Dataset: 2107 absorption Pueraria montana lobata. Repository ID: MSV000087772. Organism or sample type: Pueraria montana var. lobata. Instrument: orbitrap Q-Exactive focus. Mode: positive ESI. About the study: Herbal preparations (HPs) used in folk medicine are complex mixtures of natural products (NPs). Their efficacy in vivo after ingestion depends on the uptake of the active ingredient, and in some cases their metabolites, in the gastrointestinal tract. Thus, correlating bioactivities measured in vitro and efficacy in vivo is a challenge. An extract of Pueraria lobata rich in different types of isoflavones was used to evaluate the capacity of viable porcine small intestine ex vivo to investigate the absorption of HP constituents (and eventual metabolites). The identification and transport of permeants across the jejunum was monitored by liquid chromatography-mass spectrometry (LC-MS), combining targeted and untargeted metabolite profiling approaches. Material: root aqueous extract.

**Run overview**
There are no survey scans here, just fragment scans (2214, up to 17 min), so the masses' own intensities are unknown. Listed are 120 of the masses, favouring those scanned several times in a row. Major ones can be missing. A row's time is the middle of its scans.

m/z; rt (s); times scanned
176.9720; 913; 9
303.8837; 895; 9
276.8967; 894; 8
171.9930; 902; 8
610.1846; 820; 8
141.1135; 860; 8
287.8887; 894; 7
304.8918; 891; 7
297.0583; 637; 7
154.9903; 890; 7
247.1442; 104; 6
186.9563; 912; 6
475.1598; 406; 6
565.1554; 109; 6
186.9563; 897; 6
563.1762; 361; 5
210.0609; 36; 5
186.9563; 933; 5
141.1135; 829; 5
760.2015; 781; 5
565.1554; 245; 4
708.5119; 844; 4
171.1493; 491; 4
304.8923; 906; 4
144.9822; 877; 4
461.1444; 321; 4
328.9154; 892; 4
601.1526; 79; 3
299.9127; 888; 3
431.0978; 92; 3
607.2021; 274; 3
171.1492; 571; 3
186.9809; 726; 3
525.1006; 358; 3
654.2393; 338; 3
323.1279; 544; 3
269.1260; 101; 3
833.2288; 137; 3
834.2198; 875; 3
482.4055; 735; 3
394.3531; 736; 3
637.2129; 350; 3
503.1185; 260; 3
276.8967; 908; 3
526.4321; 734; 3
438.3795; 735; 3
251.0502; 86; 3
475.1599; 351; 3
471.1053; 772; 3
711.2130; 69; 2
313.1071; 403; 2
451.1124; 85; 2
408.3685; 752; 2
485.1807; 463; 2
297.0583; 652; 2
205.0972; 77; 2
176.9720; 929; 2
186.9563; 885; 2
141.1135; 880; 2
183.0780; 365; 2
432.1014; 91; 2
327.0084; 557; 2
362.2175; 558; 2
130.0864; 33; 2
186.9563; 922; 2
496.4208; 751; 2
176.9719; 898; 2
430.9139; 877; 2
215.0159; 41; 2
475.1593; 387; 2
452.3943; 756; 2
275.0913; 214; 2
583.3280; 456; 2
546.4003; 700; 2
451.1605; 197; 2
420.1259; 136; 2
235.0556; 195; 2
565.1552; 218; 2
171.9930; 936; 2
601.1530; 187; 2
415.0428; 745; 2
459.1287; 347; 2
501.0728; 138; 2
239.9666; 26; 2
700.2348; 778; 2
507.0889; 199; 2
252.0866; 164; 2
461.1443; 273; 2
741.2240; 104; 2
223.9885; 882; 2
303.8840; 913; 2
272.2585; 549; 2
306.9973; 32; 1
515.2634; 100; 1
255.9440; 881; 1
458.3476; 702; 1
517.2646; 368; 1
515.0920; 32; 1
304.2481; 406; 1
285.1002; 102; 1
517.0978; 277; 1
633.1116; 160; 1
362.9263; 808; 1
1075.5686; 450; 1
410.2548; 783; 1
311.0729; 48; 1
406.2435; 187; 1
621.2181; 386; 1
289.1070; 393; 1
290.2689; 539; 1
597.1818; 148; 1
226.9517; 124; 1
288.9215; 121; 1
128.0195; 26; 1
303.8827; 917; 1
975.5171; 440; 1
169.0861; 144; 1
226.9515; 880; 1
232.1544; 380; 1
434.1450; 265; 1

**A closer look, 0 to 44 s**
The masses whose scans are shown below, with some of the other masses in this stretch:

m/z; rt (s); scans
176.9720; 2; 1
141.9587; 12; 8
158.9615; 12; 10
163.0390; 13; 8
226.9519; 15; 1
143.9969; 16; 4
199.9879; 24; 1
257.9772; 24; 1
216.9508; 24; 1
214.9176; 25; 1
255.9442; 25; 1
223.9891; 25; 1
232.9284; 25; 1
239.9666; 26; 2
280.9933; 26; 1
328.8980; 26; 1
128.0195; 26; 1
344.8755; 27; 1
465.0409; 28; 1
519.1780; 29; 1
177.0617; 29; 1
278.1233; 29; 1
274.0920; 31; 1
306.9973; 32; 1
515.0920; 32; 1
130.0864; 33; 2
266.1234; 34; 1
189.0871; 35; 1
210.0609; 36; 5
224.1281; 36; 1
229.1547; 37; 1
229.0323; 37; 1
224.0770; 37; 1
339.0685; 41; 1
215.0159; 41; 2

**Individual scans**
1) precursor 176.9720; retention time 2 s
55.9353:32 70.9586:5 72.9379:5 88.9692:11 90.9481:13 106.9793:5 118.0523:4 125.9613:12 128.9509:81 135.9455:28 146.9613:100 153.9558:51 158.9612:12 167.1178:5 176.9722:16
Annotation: Reads as inorganic or metal-containing ion. (p = 0.80)

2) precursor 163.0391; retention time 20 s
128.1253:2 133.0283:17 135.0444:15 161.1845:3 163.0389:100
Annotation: C9H7O3+; most likely C9H6O3 as [M+H]+. No structure assigned. (p = 0.94).
Peak assignments:
- 163.0389 C9H7O3+ precursor
- 135.0444 C8H7O2+ (CO lost)
- 133.0283 C8H5O2+ (CH2O lost)
Possible structures (probability):
- 4-Methylphthalic anhydride, Cc1ccc2c(c1)C(=O)OC2=O as [M+H]+ 0.44
- 3-hydroxy-4-methoxy-3H-2-benzofuran-1-one, COc1cccc2c1C(O)OC2=O as [M+H-H2O]+ 0.11
- not listed 0.45

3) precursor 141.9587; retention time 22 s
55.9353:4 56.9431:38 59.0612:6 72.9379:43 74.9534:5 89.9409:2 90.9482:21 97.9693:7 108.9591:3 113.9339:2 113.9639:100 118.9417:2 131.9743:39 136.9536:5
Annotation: Reads as inorganic or metal-containing ion. (p = 0.80)

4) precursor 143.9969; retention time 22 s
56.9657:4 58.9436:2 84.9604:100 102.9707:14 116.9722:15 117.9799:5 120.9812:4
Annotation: Reads as inorganic or metal-containing ion. (p = 0.80)

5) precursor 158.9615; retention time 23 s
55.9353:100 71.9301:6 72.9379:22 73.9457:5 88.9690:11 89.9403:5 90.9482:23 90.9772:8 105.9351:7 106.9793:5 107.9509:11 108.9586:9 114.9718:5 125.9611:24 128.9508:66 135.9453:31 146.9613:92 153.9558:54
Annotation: Reads as salt cluster ion. (p = 0.80)

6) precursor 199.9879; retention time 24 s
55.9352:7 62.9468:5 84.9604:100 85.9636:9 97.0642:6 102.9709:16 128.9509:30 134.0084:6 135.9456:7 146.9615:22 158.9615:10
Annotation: Reads as inorganic or metal-containing ion. (p = 0.80)

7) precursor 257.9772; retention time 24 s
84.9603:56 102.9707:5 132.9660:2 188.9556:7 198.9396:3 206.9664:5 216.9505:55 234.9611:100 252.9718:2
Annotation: Reads as inorganic or metal-containing ion. (p = 0.80)

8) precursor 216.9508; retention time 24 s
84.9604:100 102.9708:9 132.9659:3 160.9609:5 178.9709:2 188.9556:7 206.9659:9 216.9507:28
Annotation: Reads as inorganic or metal-containing ion. (p = 0.80)

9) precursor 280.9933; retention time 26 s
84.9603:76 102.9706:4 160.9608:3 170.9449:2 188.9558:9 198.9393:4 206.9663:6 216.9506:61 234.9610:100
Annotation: Reads as inorganic or metal-containing ion. (p = 0.80)

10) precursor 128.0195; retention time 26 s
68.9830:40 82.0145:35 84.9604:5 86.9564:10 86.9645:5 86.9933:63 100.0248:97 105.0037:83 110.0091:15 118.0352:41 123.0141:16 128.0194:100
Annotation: Likely magnesium adduct ion: MgC3H6NO3+. (p = 0.73)

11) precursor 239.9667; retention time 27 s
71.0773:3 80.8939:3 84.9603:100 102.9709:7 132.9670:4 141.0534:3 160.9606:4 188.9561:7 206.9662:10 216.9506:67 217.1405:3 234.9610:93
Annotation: Reads as inorganic or metal-containing ion. (p = 0.80)

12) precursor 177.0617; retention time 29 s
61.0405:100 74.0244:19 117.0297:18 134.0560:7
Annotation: Ion formula C4H9N4O4+; adduct and structure open. (p = 1.00). Likely class: Carboxylic acids and derivatives.
Peak assignments:
- 134.0560 C3H8N3O3+ (HNCO lost)
- 117.0297 C3H5N2O3+ (CH4N2O lost)
- 74.0244 C2H4NO2+

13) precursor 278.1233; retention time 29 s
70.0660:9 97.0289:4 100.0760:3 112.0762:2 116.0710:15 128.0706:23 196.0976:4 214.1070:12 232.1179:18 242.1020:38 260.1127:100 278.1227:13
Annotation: C11H20NO7+; most likely C11H19NO7 as [M+H]+. No structure assigned. (p = 0.99). Likely class: Carboxylic acids and derivatives.
Peak assignments:
- 278.1227 C11H20NO7+ precursor
- 260.1127 C11H18NO6+ (H2O lost)
- 242.1020 C11H16NO5+ (2 H2O lost)
- 232.1179 C10H18NO5+ (CH2O2 lost)
- 214.1070 C10H16NO4+ (CH2O2 + H2O lost)
- 128.0706 C6H10NO2+
- 116.0710 C5H10NO2+
- 97.0289 C5H5O2+
- 70.0660 C4H8N+
Possible structures for C11H19NO7 [M+H]+ (probability):
- N-(1-Deoxy-1-fructosyl)proline, O=C(O)C1CCCN1CC1(O)OC(CO)C(O)C1O 0.27
- O=C(O)C1CCCN1CC1(O)OCC(O)C(O)C1O 0.16
- O=C(OCC1OC(O)C(O)C(O)C1O)C1CCCN1 0.04
- O=CC(O)C(O)C(O)C(O)CN1CCCC1C(=O)O (in silico) 0.04
- not listed 0.49

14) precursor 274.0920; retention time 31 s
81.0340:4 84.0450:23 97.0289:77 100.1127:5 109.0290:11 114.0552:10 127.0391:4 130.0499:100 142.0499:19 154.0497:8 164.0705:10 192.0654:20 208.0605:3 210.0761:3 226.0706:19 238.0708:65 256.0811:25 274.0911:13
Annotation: Ion formula C11H16NO7+; adduct and structure open. (p = 0.99). Likely class: Carboxylic acids and derivatives.
Peak assignments:
- 274.0911 C11H16NO7+ precursor
- 256.0811 C11H14NO6+ (H2O lost)
- 238.0708 C11H12NO5+ (2 H2O lost)
- 226.0706 C10H12NO5+ (CH4O2 lost)
- 192.0654 C10H10NO3+
- 164.0705 C9H10NO2+
- 154.0497 C7H8NO3+
- 142.0499 C6H8NO3+
- 130.0499 C5H8NO3+
- 127.0391 C6H7O3+
- 114.0552 C5H8NO2+
- 109.0290 C6H5O2+
- 97.0289 C5H5O2+
- 84.0450 C4H6NO+
Possible structures for C11H17NO8 [M+H-H2O]+ (probability):
- N-Fructosyl pyroglutamate, O=C(O)C1CCC(=O)N1CC1(O)OC(CO)C(O)C1O 0.12
- O=C(O)C1CCC(=O)N1CC1(O)OCC(O)C(O)C1O 0.07
- O=C(CN1C(=O)CCC1C(=O)O)C(O)C(O)C(O)CO 0.04
- not listed 0.77

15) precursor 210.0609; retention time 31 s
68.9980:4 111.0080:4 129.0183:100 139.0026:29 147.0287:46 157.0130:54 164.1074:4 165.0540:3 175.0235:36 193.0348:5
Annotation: Level 2: Citric acid | C6H8O7 | [M+NH4]+ | O=C(O)CC(O)(CC(=O)O)C(=O)O. Belongs to Organic acids and derivatives > Carboxylic acids and derivatives.
Peak assignments:
- 193.0348 C6H9O7+ (NH3 lost)
- 175.0235 C6H7O6+ (H2O + NH3 lost)
- 157.0130 C6H5O5+ (2 H2O + NH3 lost)
- 147.0287 C5H7O5+ (CH5NO2 lost)
- 129.0183 C5H5O4+
- 111.0080 C5H3O3+
- 68.9980 C3HO2+

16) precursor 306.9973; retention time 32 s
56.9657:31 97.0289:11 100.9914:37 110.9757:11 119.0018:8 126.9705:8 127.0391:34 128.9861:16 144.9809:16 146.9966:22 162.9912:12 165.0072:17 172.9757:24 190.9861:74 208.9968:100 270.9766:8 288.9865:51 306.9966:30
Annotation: Likely calcium adduct ion: CaC8H11O10+. (p = 0.92)

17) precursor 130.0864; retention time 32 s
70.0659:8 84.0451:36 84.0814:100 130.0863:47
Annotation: [M+H]+ of C6H11NO2; best candidate, uncertain: Pipecolic acid, O=C(O)C1CCCCN1. (p = 0.70). Likely class: Carboxylic acids and derivatives.
Peak assignments:
- 130.0863 C6H12NO2+ precursor
- 84.0814 C5H10N+ (CH2O2 lost)
- 84.0451 C4H6NO+ (C2H6O lost)
- 70.0659 C4H8N+ (C2H4O2 lost)
Possible structures for C6H11NO2 [M+H]+ (probability):
- Pipecolic acid, O=C(O)C1CCCCN1 0.70
- not listed 0.30

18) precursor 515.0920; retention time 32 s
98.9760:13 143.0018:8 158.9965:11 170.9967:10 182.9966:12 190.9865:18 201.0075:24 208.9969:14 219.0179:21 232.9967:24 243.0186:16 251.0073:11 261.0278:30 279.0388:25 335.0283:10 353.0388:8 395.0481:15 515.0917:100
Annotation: Losses from the precursor: C6H10O5 to 353.0388, C6H12O6 to 335.0283, C12H20O10 to 190.9865.

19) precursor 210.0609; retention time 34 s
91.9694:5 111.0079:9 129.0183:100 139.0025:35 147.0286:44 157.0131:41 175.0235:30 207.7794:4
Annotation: Putatively Citric acid (C6H8O7, [M+NH4]+): O=C(O)CC(O)(CC(=O)O)C(=O)O. Belongs to Carboxylic acids and derivatives.
Peak assignments:
- 175.0235 C6H7O6+ (H2O + NH3 lost)
- 157.0131 C6H5O5+ (2 H2O + NH3 lost)
- 147.0286 C5H7O5+ (CH5NO2 lost)
- 129.0183 C5H5O4+
- 111.0079 C5H3O3+

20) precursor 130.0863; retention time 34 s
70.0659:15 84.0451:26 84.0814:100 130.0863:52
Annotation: [M+H]+ of C6H11NO2; best candidate, uncertain: Pipecolic acid, O=C(O)C1CCCCN1. (p = 0.69). Likely class: Carboxylic acids and derivatives.
Peak assignments:
- 130.0863 C6H12NO2+ precursor
- 84.0814 C5H10N+ (CH2O2 lost)
- 84.0451 C4H6NO+ (C2H6O lost)
- 70.0659 C4H8N+ (C2H4O2 lost)
Possible structures for C6H11NO2 [M+H]+ (probability):
- Pipecolic acid, O=C(O)C1CCCCN1 0.69
- not listed 0.31

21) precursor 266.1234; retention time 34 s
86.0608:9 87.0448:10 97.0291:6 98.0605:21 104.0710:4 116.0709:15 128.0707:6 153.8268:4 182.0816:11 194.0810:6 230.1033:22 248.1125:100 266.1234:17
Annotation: C10H20NO7+; most likely C10H19NO7 as [M+H]+. No structure assigned. (p = 0.99). Likely class: Carboxylic acids and derivatives.
Peak assignments:
- 266.1234 C10H20NO7+ precursor
- 248.1125 C10H18NO6+ (H2O lost)
- 230.1033 C10H16NO5+ (2 H2O lost)
- 194.0810 C10H12NO3+
- 182.0816 C9H12NO3+
- 128.0707 C6H10NO2+
- 116.0709 C5H10NO2+
- 104.0710 C4H10NO2+
- 98.0605 C5H8NO+
- 97.0291 C5H5O2+
- 87.0448 C4H7O2+
- 86.0608 C4H8NO+
Possible structures for C10H19NO7 [M+H]+ (probability):
- 1-[(3-carboxypropyl)amino]-1-deoxy-fructofuranose, O=C(O)CCCNCC1(O)OC(CO)C(O)C1O 0.30
- O=C(O)CCCNCC1(O)OCC(O)C(O)C1O 0.09
- O=C(O)CCCNC1C(O)OC(CO)C(O)C1O 0.06
- O=C(O)CCCNCC(=O)C(O)C(O)C(O)CO 0.04
- O=C(O)CCCNCC1OC(O)(CO)C(O)C1O 0.03
- not listed 0.48

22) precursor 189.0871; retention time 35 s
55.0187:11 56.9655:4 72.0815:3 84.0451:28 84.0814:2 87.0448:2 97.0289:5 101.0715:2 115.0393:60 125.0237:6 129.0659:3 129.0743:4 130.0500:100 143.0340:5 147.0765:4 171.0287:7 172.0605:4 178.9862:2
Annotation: Likely Aceglutamide, CC(=O)NC(CCC(N)=O)C(=O)O (C7H12N2O4, [M+H]+). (p = 0.72). Likely class: Carboxylic acids and derivatives.
Peak assignments:
- 147.0765 C5H11N2O3+ (C2H2O lost)
- 143.0340 C6H7O4+ (CH6N2 lost)
- 130.0500 C5H8NO3+ (C2H5NO lost)
- 125.0237 C6H5O3+
- 115.0393 C5H7O3+ (C2H6N2O lost)
- 97.0289 C5H5O2+ (C2H8N2O2 lost)
- 84.0451 C4H6NO+
- 55.0187 C3H3O+
Possible structures for C7H12N2O4 [M+H]+ (probability):
- Aceglutamide, CC(=O)NC(CCC(N)=O)C(=O)O 0.72
- not listed 0.28

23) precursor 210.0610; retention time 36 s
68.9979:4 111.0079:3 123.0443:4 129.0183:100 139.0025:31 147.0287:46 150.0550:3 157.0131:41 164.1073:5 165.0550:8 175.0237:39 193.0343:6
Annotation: [M+NH4]+ of Citric acid (C6H8O7); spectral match. O=C(O)CC(O)(CC(=O)O)C(=O)O. Class: Organic acids and derivatives / Carboxylic acids and derivatives.
Peak assignments:
- 193.0343 C6H9O7+ (NH3 lost)
- 175.0237 C6H7O6+ (H2O + NH3 lost)
- 157.0131 C6H5O5+ (2 H2O + NH3 lost)
- 147.0287 C5H7O5+ (CH5NO2 lost)
- 129.0183 C5H5O4+
- 111.0079 C5H3O3+
- 68.9979 C3HO2+

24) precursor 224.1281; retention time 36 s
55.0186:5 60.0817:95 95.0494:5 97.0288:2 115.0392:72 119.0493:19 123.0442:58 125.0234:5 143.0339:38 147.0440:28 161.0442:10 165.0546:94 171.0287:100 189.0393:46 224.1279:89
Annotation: Tentative composition C12H18NO3+. (p = 0.60).
Peak assignments:
- 224.1279 C12H18NO3+ precursor
- 165.0546 C9H9O3+ (C3H9N lost)
- 147.0440 C9H7O2+
- 125.0234 C6H5O3+ (C6H13N lost)
- 123.0442 C7H7O2+
- 119.0493 C8H7O+
- 115.0392 C5H7O3+
- 95.0494 C6H7O+
- 60.0817 C3H10N+
- 55.0186 C3H3O+

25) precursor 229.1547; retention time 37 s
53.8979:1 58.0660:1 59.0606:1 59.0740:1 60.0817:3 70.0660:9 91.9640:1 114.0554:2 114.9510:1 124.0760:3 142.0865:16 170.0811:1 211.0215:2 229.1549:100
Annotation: Tentative composition C11H21N2O3+. The call may need more than this one scan. (p = 0.84).
Peak assignments:
- 229.1549 C11H21N2O3+ precursor
- 170.0811 C8H12NO3+ (C3H9N lost)
- 142.0865 C7H12NO2+ (C4H9NO lost)
- 124.0760 C7H10NO+
- 114.0554 C5H8NO2+
- 70.0660 C4H8N+
- 60.0817 C3H10N+
- 58.0660 C3H8N+
Possible structures for C11H20N2O3 [M]+ (probability):
- Tmap, CC(C(=O)N1CCCC1C(=O)[O-])[N+](C)(C)C 0.49
- not listed 0.51

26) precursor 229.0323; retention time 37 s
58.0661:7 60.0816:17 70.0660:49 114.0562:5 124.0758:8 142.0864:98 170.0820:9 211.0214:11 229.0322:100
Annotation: Losses from the precursor: H2O to 211.0214.

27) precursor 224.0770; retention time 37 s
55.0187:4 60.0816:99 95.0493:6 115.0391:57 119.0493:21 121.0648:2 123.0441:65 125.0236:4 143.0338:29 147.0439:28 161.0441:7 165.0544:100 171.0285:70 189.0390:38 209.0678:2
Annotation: Losses from the precursor: H2O + NH3 to 189.0390.

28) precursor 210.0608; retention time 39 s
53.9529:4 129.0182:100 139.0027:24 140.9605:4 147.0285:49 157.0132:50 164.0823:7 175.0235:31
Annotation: [M+NH4]+ of Citric acid (C6H8O7); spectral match. O=C(O)CC(O)(CC(=O)O)C(=O)O. Belongs to Carboxylic acids and derivatives.
Peak assignments:
- 175.0235 C6H7O6+ (H2O + NH3 lost)
- 157.0132 C6H5O5+ (2 H2O + NH3 lost)
- 147.0285 C5H7O5+ (CH5NO2 lost)
- 129.0182 C5H5O4+

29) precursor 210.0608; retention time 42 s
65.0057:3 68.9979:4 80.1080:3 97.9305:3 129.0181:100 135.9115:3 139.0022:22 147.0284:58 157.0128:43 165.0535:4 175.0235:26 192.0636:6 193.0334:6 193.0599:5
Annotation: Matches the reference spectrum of Citric acid. Formula C6H8O7, ion [M+NH4]+, structure C(C(=O)O)C(O)(CC(=O)O)C(=O)O. (Carboxylic acids and derivatives).
Peak assignments:
- 193.0334 C6H9O7+ (NH3 lost)
- 175.0235 C6H7O6+ (H2O + NH3 lost)
- 157.0128 C6H5O5+ (2 H2O + NH3 lost)
- 147.0284 C5H7O5+ (CH5NO2 lost)
- 129.0181 C5H5O4+
- 68.9979 C3HO2+

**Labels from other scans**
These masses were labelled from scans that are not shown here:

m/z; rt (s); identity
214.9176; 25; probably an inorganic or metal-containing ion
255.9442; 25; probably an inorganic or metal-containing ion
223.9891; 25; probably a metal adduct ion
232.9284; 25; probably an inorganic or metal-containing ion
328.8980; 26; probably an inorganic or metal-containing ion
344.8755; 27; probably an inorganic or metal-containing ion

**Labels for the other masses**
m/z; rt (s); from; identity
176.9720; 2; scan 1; probably an inorganic or metal-containing ion
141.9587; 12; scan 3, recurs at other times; probably an inorganic or metal-containing ion (perhaps background, or a peak's tail)
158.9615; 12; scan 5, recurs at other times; probably a salt cluster ion (perhaps background, or a peak's tail)
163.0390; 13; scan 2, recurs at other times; probably C9H6O3 [M+H]+ (perhaps background, or a peak's tail)
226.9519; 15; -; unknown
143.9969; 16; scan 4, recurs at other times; probably an inorganic or metal-containing ion (perhaps background, or a peak's tail)
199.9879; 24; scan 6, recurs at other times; probably an inorganic or metal-containing ion (perhaps background, or a peak's tail)
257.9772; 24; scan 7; probably an inorganic or metal-containing ion
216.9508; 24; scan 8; probably an inorganic or metal-containing ion
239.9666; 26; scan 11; probably an inorganic or metal-containing ion
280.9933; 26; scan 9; probably an inorganic or metal-containing ion
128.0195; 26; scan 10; probably a magnesium adduct ion
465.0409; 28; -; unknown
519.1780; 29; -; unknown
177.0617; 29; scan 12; C4H9N4O4+
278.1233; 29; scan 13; probably C11H19NO7 [M+H]+
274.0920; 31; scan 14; C11H16NO7+
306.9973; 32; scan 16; probably a calcium adduct ion
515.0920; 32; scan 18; unknown
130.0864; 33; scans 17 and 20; tentatively Pipecolic acid, C6H11NO2 [M+H]+
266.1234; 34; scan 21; probably C10H19NO7 [M+H]+
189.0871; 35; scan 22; likely Aceglutamide, C7H12N2O4 [M+H]+
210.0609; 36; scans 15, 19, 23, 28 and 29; putatively Citric acid, C6H8O7 [M+NH4]+
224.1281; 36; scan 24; tentatively C12H18NO3+
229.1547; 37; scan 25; tentatively C11H21N2O3+
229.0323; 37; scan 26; unknown
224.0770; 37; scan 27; unknown
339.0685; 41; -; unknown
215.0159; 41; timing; probably [M+Na]+ of the molecule that gives 210.0609 (putatively Citric acid)

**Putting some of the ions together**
- At 36 s, 2 masses probably come from one molecule, putatively Citric acid (C6H8O7): 210.0609 [M+NH4]+ and 215.0159 [M+Na]+.